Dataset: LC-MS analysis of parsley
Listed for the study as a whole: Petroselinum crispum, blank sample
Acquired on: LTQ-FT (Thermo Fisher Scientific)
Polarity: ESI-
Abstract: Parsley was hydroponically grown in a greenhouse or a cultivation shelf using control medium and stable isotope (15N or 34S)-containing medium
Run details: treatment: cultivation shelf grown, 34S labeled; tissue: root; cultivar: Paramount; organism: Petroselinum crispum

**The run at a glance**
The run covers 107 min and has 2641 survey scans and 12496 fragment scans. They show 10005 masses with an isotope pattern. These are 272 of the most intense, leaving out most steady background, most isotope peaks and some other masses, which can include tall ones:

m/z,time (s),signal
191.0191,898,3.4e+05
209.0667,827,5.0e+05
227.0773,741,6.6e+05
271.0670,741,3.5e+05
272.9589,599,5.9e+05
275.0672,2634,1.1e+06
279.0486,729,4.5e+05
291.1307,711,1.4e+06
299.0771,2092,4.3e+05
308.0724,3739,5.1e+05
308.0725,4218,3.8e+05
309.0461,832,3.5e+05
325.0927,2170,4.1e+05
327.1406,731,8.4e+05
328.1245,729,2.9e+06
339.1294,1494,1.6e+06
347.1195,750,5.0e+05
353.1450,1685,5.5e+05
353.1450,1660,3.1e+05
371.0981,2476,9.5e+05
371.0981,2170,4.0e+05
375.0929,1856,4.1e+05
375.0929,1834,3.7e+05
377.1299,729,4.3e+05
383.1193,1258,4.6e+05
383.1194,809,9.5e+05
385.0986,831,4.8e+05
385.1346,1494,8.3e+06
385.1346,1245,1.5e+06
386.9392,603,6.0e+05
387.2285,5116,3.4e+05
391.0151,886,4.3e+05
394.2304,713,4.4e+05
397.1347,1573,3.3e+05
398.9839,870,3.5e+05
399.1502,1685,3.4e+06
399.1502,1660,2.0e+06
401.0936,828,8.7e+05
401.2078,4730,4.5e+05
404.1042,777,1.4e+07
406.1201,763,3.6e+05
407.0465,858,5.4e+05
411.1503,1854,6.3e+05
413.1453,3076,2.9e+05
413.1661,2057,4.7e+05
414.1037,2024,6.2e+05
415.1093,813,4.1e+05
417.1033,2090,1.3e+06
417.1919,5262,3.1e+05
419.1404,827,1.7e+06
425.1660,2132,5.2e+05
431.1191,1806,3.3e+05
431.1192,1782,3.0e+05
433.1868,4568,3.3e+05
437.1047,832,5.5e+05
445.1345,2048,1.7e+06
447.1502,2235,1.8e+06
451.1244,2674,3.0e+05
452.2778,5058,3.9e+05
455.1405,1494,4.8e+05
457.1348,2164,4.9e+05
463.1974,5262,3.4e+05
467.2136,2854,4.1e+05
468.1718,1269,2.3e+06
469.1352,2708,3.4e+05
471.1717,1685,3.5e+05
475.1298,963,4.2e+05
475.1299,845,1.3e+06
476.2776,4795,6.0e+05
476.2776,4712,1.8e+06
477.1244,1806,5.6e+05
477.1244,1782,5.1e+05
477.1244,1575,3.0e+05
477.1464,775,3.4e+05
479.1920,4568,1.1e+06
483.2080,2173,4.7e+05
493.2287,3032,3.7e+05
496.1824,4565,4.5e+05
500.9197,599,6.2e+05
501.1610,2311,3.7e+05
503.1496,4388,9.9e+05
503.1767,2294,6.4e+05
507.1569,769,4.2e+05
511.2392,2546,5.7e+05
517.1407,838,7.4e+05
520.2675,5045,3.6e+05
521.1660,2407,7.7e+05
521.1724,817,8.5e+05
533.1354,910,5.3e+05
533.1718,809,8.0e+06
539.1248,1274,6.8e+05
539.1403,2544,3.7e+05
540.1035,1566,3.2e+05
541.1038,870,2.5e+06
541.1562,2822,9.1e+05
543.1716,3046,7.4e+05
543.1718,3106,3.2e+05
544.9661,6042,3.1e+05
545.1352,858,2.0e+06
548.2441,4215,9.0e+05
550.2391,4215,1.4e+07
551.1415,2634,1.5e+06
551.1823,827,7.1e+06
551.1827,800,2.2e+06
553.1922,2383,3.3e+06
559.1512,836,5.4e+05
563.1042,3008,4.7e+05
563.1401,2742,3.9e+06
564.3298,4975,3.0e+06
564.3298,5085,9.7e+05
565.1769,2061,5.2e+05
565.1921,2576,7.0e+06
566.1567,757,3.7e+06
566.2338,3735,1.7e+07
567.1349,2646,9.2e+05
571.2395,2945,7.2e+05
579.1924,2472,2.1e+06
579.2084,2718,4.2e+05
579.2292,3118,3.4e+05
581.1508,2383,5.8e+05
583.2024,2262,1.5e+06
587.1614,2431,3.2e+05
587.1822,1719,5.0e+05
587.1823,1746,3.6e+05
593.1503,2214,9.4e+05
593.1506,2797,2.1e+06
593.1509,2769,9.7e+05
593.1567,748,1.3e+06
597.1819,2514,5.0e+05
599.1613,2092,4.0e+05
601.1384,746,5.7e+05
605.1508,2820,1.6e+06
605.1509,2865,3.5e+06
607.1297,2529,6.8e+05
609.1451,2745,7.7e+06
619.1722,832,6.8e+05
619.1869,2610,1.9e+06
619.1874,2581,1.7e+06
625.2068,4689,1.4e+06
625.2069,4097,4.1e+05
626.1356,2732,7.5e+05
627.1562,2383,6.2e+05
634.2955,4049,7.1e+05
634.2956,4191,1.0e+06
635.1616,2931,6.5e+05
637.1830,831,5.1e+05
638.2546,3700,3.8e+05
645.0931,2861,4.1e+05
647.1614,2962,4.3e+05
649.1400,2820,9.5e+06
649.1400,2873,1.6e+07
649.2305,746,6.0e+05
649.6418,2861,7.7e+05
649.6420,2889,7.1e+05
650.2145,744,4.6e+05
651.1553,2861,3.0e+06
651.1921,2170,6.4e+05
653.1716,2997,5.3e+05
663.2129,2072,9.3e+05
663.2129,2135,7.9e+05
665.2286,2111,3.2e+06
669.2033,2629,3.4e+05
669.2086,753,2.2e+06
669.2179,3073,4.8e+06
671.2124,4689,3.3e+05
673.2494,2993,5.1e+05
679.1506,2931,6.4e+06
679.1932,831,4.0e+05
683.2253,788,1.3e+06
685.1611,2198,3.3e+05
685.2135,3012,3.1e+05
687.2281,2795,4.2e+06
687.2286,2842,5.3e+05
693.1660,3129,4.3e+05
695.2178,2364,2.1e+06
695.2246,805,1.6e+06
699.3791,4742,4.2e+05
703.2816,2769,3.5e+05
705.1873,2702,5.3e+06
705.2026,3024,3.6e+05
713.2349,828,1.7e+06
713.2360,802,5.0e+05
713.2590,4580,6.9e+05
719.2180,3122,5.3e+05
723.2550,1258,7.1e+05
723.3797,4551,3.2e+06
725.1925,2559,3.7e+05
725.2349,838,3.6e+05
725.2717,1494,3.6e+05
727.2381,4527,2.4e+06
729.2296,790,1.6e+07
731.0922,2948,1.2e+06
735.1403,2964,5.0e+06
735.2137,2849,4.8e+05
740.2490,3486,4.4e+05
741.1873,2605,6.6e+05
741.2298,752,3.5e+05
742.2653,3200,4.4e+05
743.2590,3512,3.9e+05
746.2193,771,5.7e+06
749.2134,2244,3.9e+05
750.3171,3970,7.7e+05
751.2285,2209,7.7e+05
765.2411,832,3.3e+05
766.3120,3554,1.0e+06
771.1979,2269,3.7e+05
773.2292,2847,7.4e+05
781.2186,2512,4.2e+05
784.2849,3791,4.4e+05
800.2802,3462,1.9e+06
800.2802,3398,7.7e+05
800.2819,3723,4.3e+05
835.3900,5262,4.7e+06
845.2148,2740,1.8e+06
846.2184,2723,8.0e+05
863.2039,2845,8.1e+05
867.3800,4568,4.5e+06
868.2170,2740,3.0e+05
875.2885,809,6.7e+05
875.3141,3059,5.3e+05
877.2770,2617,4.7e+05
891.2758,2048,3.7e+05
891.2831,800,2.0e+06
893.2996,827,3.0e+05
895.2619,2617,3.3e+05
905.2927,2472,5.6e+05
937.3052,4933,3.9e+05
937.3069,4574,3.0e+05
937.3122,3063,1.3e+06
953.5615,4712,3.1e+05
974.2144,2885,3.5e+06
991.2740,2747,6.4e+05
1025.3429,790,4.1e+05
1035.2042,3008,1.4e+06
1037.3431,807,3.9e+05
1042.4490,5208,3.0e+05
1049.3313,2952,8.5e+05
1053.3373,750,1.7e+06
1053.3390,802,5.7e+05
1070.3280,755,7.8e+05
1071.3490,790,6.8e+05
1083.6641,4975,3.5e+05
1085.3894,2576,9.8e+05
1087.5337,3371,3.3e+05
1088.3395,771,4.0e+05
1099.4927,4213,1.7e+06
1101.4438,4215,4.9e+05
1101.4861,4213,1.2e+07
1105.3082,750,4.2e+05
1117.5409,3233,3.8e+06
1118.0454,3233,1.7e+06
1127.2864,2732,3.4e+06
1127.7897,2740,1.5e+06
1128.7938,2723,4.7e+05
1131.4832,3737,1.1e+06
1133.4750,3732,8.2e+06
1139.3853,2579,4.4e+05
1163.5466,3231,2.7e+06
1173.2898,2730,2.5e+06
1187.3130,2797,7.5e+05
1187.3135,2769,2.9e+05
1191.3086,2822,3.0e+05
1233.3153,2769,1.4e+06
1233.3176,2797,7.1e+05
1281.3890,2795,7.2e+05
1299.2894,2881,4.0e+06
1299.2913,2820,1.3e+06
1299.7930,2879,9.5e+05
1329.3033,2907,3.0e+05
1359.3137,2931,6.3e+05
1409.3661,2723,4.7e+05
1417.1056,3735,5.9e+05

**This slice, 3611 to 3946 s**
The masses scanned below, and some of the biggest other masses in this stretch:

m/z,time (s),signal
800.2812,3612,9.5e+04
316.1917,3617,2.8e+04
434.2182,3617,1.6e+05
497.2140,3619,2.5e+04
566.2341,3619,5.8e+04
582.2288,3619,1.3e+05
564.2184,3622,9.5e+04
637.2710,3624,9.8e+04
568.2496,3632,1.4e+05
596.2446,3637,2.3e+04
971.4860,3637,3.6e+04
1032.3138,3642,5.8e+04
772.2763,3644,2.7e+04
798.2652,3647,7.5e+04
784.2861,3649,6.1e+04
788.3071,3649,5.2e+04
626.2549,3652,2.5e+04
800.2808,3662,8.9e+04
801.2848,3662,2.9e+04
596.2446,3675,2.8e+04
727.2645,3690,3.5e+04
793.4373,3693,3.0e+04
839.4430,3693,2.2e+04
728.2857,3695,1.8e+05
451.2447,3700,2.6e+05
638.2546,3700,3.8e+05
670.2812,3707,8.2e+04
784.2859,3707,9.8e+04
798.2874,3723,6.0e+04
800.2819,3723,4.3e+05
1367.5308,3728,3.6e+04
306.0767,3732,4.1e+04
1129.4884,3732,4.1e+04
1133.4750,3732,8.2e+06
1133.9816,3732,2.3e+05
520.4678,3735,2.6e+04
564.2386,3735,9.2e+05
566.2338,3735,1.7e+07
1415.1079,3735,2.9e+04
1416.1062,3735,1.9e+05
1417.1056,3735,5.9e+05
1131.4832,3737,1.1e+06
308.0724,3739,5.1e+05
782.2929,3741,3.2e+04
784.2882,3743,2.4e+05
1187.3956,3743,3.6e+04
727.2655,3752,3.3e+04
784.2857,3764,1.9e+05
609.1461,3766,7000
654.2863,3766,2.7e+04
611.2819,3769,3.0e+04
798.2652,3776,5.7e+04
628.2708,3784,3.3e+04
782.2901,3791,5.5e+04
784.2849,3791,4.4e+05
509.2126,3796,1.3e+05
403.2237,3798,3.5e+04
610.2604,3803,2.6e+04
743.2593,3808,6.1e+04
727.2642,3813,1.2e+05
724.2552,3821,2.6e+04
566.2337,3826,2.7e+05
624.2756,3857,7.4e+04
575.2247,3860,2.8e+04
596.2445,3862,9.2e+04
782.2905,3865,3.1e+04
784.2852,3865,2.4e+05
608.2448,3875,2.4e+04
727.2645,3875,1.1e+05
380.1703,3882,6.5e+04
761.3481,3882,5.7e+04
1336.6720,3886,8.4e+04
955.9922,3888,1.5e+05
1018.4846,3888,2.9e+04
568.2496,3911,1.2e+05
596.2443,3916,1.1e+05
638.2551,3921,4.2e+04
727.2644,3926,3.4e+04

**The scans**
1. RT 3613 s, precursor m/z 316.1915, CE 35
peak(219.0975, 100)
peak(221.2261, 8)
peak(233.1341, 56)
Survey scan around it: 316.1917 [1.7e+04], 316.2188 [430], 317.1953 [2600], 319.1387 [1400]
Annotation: Best ion formula, uncertain: C19H26NO3-. Some main peaks are unassigned, so the spectrum may be mixed.

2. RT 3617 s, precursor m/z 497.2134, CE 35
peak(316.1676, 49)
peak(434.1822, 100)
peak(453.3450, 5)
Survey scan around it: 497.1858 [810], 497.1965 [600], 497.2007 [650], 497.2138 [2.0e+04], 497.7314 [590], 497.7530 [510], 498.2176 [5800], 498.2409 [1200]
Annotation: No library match. Formula candidates: C23H33N2O10- 0.25.

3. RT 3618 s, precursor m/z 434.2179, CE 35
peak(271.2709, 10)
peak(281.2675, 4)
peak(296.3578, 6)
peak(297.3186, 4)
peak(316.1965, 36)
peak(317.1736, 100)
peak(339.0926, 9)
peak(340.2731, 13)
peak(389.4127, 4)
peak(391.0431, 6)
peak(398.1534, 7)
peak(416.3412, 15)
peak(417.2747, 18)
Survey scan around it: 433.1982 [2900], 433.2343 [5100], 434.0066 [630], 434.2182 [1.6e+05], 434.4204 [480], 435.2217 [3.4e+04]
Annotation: Best ion formula, uncertain: C23H32NO7-.

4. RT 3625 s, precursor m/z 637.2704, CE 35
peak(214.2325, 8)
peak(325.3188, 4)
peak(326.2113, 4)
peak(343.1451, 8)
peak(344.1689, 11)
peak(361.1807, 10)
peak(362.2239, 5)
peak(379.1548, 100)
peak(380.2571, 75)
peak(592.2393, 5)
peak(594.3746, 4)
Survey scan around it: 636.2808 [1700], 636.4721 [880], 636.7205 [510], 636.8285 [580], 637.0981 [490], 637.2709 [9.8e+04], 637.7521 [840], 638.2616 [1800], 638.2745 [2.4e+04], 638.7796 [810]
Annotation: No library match. Formula candidates: C22H46N4O15P- 0.26.

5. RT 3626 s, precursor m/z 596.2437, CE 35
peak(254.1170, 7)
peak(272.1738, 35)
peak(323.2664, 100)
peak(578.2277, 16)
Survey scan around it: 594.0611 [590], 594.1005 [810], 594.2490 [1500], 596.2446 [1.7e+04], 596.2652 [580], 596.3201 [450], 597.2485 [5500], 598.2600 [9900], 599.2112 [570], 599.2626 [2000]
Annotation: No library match. Formula candidates: C31H38N3O7S- 0.13.

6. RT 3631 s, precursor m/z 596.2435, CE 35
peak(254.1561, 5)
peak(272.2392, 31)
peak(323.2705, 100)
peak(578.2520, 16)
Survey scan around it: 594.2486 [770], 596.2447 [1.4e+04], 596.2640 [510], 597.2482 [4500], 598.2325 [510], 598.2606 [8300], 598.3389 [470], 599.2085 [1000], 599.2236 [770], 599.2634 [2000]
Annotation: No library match. Formula candidates: C31H38N3O7S- 0.12.

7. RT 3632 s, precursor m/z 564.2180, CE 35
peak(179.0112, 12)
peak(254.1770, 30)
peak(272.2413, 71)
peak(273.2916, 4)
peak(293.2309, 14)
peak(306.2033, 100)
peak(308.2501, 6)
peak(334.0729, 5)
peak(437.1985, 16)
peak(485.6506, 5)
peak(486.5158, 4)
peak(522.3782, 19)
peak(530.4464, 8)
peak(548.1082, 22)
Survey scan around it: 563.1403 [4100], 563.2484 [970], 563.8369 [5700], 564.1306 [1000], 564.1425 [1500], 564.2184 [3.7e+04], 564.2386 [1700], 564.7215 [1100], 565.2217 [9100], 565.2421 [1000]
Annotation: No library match. Formula candidates: C20H43N3O9PS2- 0.20.

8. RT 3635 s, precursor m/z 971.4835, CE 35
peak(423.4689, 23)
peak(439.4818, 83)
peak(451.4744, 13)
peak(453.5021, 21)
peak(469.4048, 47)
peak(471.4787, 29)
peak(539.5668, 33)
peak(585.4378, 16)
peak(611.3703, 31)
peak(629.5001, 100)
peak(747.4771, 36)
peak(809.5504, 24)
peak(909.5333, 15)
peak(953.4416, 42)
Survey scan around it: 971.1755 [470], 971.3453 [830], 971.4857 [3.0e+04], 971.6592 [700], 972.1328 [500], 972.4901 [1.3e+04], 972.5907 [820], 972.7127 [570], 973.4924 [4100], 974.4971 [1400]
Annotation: Best ion formula, uncertain: C48H75O20-. This scan alone may not settle the call.

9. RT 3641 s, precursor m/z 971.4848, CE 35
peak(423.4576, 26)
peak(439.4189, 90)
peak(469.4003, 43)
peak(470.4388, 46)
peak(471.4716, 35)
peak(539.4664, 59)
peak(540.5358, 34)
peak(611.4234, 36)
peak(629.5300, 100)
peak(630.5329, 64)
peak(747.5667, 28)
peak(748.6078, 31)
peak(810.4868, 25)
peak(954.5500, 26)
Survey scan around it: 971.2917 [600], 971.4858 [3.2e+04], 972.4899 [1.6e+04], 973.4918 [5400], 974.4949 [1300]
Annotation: Best ion formula, uncertain: C48H75O20-. This scan alone may not settle the call.

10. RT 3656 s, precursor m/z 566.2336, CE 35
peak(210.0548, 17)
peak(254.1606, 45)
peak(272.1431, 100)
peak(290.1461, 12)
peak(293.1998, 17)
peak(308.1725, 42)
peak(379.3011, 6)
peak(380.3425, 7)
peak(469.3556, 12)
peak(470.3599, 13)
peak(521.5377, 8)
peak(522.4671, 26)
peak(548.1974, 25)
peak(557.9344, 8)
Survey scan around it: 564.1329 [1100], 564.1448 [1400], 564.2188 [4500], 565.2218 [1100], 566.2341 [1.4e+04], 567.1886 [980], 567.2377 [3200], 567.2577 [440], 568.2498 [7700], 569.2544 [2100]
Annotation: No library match. Formula candidates: C20H45N3O9PS2- 0.19.

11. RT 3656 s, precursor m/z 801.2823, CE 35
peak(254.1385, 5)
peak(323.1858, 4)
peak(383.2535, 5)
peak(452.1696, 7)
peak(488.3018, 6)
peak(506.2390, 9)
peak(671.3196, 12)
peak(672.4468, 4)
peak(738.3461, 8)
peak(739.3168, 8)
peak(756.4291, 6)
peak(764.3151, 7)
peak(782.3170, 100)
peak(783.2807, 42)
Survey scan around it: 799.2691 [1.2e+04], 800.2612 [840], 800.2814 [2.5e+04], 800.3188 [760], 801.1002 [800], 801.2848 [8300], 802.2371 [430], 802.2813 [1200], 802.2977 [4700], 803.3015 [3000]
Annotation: Best ion formula, uncertain: C36H49O20-. Some main peaks are unassigned, so the spectrum may be mixed.

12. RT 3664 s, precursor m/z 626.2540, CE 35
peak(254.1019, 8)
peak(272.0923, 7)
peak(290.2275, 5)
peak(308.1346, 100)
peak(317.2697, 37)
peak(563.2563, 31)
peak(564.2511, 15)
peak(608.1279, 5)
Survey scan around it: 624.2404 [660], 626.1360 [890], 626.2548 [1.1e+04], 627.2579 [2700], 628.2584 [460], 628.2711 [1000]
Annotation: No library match. Formula candidates: C32H40N3O8S- 0.26.

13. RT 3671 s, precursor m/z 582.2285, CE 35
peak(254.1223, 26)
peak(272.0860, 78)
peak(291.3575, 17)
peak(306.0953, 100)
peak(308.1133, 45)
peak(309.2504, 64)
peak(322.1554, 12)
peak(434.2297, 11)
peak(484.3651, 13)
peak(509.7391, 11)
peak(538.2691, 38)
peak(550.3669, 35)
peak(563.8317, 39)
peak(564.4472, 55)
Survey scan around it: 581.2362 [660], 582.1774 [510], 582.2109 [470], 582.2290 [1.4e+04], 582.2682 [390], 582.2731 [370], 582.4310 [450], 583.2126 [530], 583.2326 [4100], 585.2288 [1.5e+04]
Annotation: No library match. Formula candidates: C33H35F3NO3S- 0.19.

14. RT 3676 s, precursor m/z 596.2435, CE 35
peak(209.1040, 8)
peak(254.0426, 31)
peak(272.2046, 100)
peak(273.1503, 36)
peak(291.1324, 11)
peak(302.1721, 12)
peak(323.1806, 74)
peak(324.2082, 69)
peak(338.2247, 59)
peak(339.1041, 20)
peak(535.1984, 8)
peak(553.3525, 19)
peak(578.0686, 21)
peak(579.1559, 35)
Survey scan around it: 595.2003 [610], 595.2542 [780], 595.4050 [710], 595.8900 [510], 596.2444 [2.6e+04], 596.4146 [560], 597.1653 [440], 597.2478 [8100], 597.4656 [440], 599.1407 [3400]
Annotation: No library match. Formula candidates: C31H38N3O7S- 0.10.

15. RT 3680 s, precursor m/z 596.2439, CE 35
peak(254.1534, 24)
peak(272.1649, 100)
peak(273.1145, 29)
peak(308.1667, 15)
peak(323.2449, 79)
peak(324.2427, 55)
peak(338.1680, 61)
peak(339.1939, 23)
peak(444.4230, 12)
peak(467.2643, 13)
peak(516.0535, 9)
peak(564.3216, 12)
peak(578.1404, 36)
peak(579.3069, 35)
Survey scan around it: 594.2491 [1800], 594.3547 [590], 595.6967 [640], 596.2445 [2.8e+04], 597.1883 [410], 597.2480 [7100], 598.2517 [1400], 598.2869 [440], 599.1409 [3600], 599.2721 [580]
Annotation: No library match. Formula candidates: C31H38N3O7S- 0.09.

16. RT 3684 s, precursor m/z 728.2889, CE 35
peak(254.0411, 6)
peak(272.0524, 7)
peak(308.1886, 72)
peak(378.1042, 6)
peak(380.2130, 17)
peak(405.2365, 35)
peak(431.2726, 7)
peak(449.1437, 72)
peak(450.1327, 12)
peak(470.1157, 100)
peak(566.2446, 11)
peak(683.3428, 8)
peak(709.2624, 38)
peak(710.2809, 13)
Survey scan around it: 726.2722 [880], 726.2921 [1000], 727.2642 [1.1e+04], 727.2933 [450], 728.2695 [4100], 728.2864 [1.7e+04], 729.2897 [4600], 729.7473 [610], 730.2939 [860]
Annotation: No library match. Formula: undetermined. Precursor loses H2O to 710.2809.

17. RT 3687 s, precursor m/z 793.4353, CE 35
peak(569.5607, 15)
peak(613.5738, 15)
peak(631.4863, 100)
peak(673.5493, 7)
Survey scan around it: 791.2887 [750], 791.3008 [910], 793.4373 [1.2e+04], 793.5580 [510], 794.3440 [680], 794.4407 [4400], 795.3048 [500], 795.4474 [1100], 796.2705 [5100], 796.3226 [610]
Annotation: Best ion formula, uncertain: C42H65O14-. This ion alone may not settle the call. Some main peaks are unassigned, so the spectrum may be mixed.

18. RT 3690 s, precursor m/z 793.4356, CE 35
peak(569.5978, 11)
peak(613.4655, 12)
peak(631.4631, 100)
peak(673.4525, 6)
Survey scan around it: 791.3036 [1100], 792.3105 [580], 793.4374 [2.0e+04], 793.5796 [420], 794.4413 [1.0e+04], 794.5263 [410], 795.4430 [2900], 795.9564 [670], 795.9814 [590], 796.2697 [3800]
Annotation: Best ion formula, uncertain: C42H65O14-. This ion alone may not settle the call.

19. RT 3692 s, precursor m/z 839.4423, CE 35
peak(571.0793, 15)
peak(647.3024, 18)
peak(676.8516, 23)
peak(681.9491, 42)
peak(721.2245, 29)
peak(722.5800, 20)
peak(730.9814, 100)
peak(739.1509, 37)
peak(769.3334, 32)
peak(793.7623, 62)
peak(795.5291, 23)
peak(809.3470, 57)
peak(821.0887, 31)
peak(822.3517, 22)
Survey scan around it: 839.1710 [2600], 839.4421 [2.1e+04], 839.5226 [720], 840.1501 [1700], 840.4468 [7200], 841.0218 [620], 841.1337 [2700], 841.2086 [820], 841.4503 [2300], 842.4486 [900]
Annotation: Best ion formula, uncertain: C43H67O16-. Some main peaks are unassigned, so the spectrum may be mixed.

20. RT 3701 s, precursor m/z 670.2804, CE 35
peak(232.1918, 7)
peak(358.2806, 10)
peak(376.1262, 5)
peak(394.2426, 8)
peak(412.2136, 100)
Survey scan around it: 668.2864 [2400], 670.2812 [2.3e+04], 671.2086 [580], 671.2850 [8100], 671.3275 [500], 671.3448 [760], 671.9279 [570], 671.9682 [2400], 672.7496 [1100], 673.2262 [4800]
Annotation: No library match. Formula candidates: C35H45NO10P- 0.10.

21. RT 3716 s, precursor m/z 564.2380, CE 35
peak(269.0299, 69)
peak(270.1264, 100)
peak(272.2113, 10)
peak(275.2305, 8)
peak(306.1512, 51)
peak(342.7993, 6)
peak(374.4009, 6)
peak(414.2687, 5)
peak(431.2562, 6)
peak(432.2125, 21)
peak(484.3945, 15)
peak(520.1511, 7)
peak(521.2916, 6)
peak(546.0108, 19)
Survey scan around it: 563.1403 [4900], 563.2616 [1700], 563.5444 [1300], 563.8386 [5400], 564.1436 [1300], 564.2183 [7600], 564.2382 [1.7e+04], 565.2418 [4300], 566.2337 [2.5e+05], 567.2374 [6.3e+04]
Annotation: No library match. Formula candidates: C27H38N3O8S- 0.11. The spectrum may be mixed.

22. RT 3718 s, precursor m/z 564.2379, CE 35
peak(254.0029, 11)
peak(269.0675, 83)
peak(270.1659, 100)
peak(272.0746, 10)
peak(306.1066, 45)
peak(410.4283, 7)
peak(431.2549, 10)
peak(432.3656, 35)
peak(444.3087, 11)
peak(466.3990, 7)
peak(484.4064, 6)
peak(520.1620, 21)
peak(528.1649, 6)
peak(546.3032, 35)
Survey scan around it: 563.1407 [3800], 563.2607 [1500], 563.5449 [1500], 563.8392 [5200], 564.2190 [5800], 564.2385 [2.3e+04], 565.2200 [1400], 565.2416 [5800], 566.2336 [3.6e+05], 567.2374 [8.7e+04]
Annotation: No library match. Formula candidates: C27H38N3O8S- 0.18.

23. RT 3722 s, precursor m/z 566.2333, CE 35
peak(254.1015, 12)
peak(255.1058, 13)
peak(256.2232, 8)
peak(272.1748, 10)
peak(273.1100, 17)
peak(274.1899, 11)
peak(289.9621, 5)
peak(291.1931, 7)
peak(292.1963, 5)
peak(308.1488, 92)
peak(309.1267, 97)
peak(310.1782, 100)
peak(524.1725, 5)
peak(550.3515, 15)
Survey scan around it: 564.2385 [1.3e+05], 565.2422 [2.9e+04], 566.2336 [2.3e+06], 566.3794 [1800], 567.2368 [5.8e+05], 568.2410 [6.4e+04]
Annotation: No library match. Formula candidates: C30H36N3O6S- 0.12.

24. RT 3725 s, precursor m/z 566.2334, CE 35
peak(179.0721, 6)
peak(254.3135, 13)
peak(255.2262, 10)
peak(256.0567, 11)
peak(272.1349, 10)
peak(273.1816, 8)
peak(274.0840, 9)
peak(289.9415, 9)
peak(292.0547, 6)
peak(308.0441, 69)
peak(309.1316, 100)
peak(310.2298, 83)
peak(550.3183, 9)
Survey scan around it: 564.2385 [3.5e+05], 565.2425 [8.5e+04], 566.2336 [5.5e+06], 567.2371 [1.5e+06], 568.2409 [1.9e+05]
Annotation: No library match. Formula candidates: C30H36N3O6S- 0.09.

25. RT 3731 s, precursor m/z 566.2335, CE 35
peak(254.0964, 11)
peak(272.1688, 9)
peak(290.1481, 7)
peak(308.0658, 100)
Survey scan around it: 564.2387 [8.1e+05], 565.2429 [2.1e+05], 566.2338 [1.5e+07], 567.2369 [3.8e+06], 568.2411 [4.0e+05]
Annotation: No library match. Formula candidates: C30H36N3O6S- 0.09.

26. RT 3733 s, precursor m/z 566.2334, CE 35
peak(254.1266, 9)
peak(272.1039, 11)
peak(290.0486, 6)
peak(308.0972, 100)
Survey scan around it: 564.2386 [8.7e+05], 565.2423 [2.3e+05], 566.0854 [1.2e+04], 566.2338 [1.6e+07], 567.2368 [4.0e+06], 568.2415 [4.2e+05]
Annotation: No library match. Formula candidates: C30H36N3O6S- 0.14.

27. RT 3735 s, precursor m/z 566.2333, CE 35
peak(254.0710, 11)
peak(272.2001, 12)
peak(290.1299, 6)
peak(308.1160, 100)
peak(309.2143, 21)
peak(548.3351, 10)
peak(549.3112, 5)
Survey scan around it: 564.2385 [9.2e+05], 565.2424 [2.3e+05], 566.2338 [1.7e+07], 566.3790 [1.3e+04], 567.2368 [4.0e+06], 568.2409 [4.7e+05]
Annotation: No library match. Formula candidates: C30H36N3O6S- 0.20.

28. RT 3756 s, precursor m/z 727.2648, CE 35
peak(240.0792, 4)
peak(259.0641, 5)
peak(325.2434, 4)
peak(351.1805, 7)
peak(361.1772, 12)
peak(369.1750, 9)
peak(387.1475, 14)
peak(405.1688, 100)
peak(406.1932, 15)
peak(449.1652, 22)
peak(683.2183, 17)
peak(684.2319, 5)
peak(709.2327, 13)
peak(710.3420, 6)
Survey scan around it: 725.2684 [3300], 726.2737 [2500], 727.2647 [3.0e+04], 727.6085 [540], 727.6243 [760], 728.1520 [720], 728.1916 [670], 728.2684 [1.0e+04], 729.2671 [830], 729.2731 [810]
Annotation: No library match. Formula candidates: C35H43N4O11S- 0.09.

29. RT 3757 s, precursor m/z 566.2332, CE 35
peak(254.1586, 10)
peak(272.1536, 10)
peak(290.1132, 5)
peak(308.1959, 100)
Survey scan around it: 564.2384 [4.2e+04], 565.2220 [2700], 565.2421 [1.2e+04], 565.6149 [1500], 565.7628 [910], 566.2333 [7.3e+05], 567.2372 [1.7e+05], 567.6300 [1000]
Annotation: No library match. Formula candidates: C30H36N3O6S- 0.17.

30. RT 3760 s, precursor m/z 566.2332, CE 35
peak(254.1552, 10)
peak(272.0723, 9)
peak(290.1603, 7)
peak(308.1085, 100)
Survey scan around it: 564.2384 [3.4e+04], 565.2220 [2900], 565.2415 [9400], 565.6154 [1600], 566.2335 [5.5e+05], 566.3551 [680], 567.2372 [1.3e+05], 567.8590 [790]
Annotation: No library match. Formula candidates: C30H36N3O6S- 0.26.

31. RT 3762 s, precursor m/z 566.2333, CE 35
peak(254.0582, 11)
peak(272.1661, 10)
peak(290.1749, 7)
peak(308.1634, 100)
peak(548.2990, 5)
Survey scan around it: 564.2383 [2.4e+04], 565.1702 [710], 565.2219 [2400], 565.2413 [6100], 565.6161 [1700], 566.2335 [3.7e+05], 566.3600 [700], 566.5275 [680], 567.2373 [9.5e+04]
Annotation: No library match. Formula candidates: C30H36N3O6S- 0.19.

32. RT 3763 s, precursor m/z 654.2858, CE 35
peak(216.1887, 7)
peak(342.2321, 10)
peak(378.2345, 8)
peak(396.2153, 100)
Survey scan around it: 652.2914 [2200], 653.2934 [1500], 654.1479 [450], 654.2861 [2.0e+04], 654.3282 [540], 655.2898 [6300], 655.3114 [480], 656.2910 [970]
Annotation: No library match. Formula candidates: C35H45NO9P- 0.21; C34H44N3O8S- 0.18.

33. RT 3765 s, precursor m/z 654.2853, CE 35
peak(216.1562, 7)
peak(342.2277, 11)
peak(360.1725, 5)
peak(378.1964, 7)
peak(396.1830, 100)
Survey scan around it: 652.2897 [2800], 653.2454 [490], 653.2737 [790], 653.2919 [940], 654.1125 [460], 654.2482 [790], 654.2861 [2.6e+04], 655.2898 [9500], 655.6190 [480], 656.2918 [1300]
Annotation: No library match. Formula candidates: C34H44N3O8S- 0.24.

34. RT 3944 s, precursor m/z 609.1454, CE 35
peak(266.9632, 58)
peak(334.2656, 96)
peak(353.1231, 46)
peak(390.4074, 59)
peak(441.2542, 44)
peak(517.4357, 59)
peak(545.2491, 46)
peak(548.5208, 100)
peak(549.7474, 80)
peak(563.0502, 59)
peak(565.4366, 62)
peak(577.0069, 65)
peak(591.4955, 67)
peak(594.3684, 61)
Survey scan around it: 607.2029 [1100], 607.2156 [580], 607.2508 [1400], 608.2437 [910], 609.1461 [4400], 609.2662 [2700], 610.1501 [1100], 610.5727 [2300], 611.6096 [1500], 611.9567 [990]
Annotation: Best ion formula, uncertain: C27H29O16-. Some main peaks are unassigned, so the spectrum may be mixed.

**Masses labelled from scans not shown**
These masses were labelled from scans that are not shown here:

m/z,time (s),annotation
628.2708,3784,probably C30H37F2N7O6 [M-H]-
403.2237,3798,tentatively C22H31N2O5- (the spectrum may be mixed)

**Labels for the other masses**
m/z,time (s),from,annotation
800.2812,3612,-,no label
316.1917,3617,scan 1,tentatively C19H26NO3- (the spectrum may be mixed)
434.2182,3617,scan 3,tentatively C23H32NO7-
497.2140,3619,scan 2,no label
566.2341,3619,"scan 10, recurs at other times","no label (perhaps background, or a peak's tail)"
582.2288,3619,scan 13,no label
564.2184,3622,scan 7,no label
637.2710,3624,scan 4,no label
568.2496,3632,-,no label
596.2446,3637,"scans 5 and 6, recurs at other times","no label (perhaps background, or a peak's tail)"
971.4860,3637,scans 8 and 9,tentatively C48H75O20-
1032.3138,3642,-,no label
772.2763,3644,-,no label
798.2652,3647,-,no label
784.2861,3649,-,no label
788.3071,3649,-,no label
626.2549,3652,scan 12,no label
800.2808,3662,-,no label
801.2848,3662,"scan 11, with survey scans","probably an isotope peak of 800.2808, and not the ion that its scan alone suggests"
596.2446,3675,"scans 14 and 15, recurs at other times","no label (perhaps background, or a peak's tail)"
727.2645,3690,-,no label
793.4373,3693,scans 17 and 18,tentatively C42H65O14- (the spectrum may be mixed)
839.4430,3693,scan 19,tentatively C43H67O16- (the spectrum may be mixed)
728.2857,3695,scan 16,no label
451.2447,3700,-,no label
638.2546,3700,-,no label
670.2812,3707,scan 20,no label
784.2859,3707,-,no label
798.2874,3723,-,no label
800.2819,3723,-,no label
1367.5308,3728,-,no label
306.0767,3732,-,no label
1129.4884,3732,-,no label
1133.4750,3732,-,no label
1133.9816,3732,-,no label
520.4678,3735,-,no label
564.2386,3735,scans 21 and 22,no label
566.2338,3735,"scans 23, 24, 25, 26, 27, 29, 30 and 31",no label
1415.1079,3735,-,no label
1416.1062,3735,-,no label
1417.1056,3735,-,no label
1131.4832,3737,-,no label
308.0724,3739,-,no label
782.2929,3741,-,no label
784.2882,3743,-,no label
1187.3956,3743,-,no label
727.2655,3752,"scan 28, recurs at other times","no label (perhaps background, or a peak's tail)"
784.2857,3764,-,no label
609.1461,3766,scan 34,tentatively C27H29O16- (the spectrum may be mixed)
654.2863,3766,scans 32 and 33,no label
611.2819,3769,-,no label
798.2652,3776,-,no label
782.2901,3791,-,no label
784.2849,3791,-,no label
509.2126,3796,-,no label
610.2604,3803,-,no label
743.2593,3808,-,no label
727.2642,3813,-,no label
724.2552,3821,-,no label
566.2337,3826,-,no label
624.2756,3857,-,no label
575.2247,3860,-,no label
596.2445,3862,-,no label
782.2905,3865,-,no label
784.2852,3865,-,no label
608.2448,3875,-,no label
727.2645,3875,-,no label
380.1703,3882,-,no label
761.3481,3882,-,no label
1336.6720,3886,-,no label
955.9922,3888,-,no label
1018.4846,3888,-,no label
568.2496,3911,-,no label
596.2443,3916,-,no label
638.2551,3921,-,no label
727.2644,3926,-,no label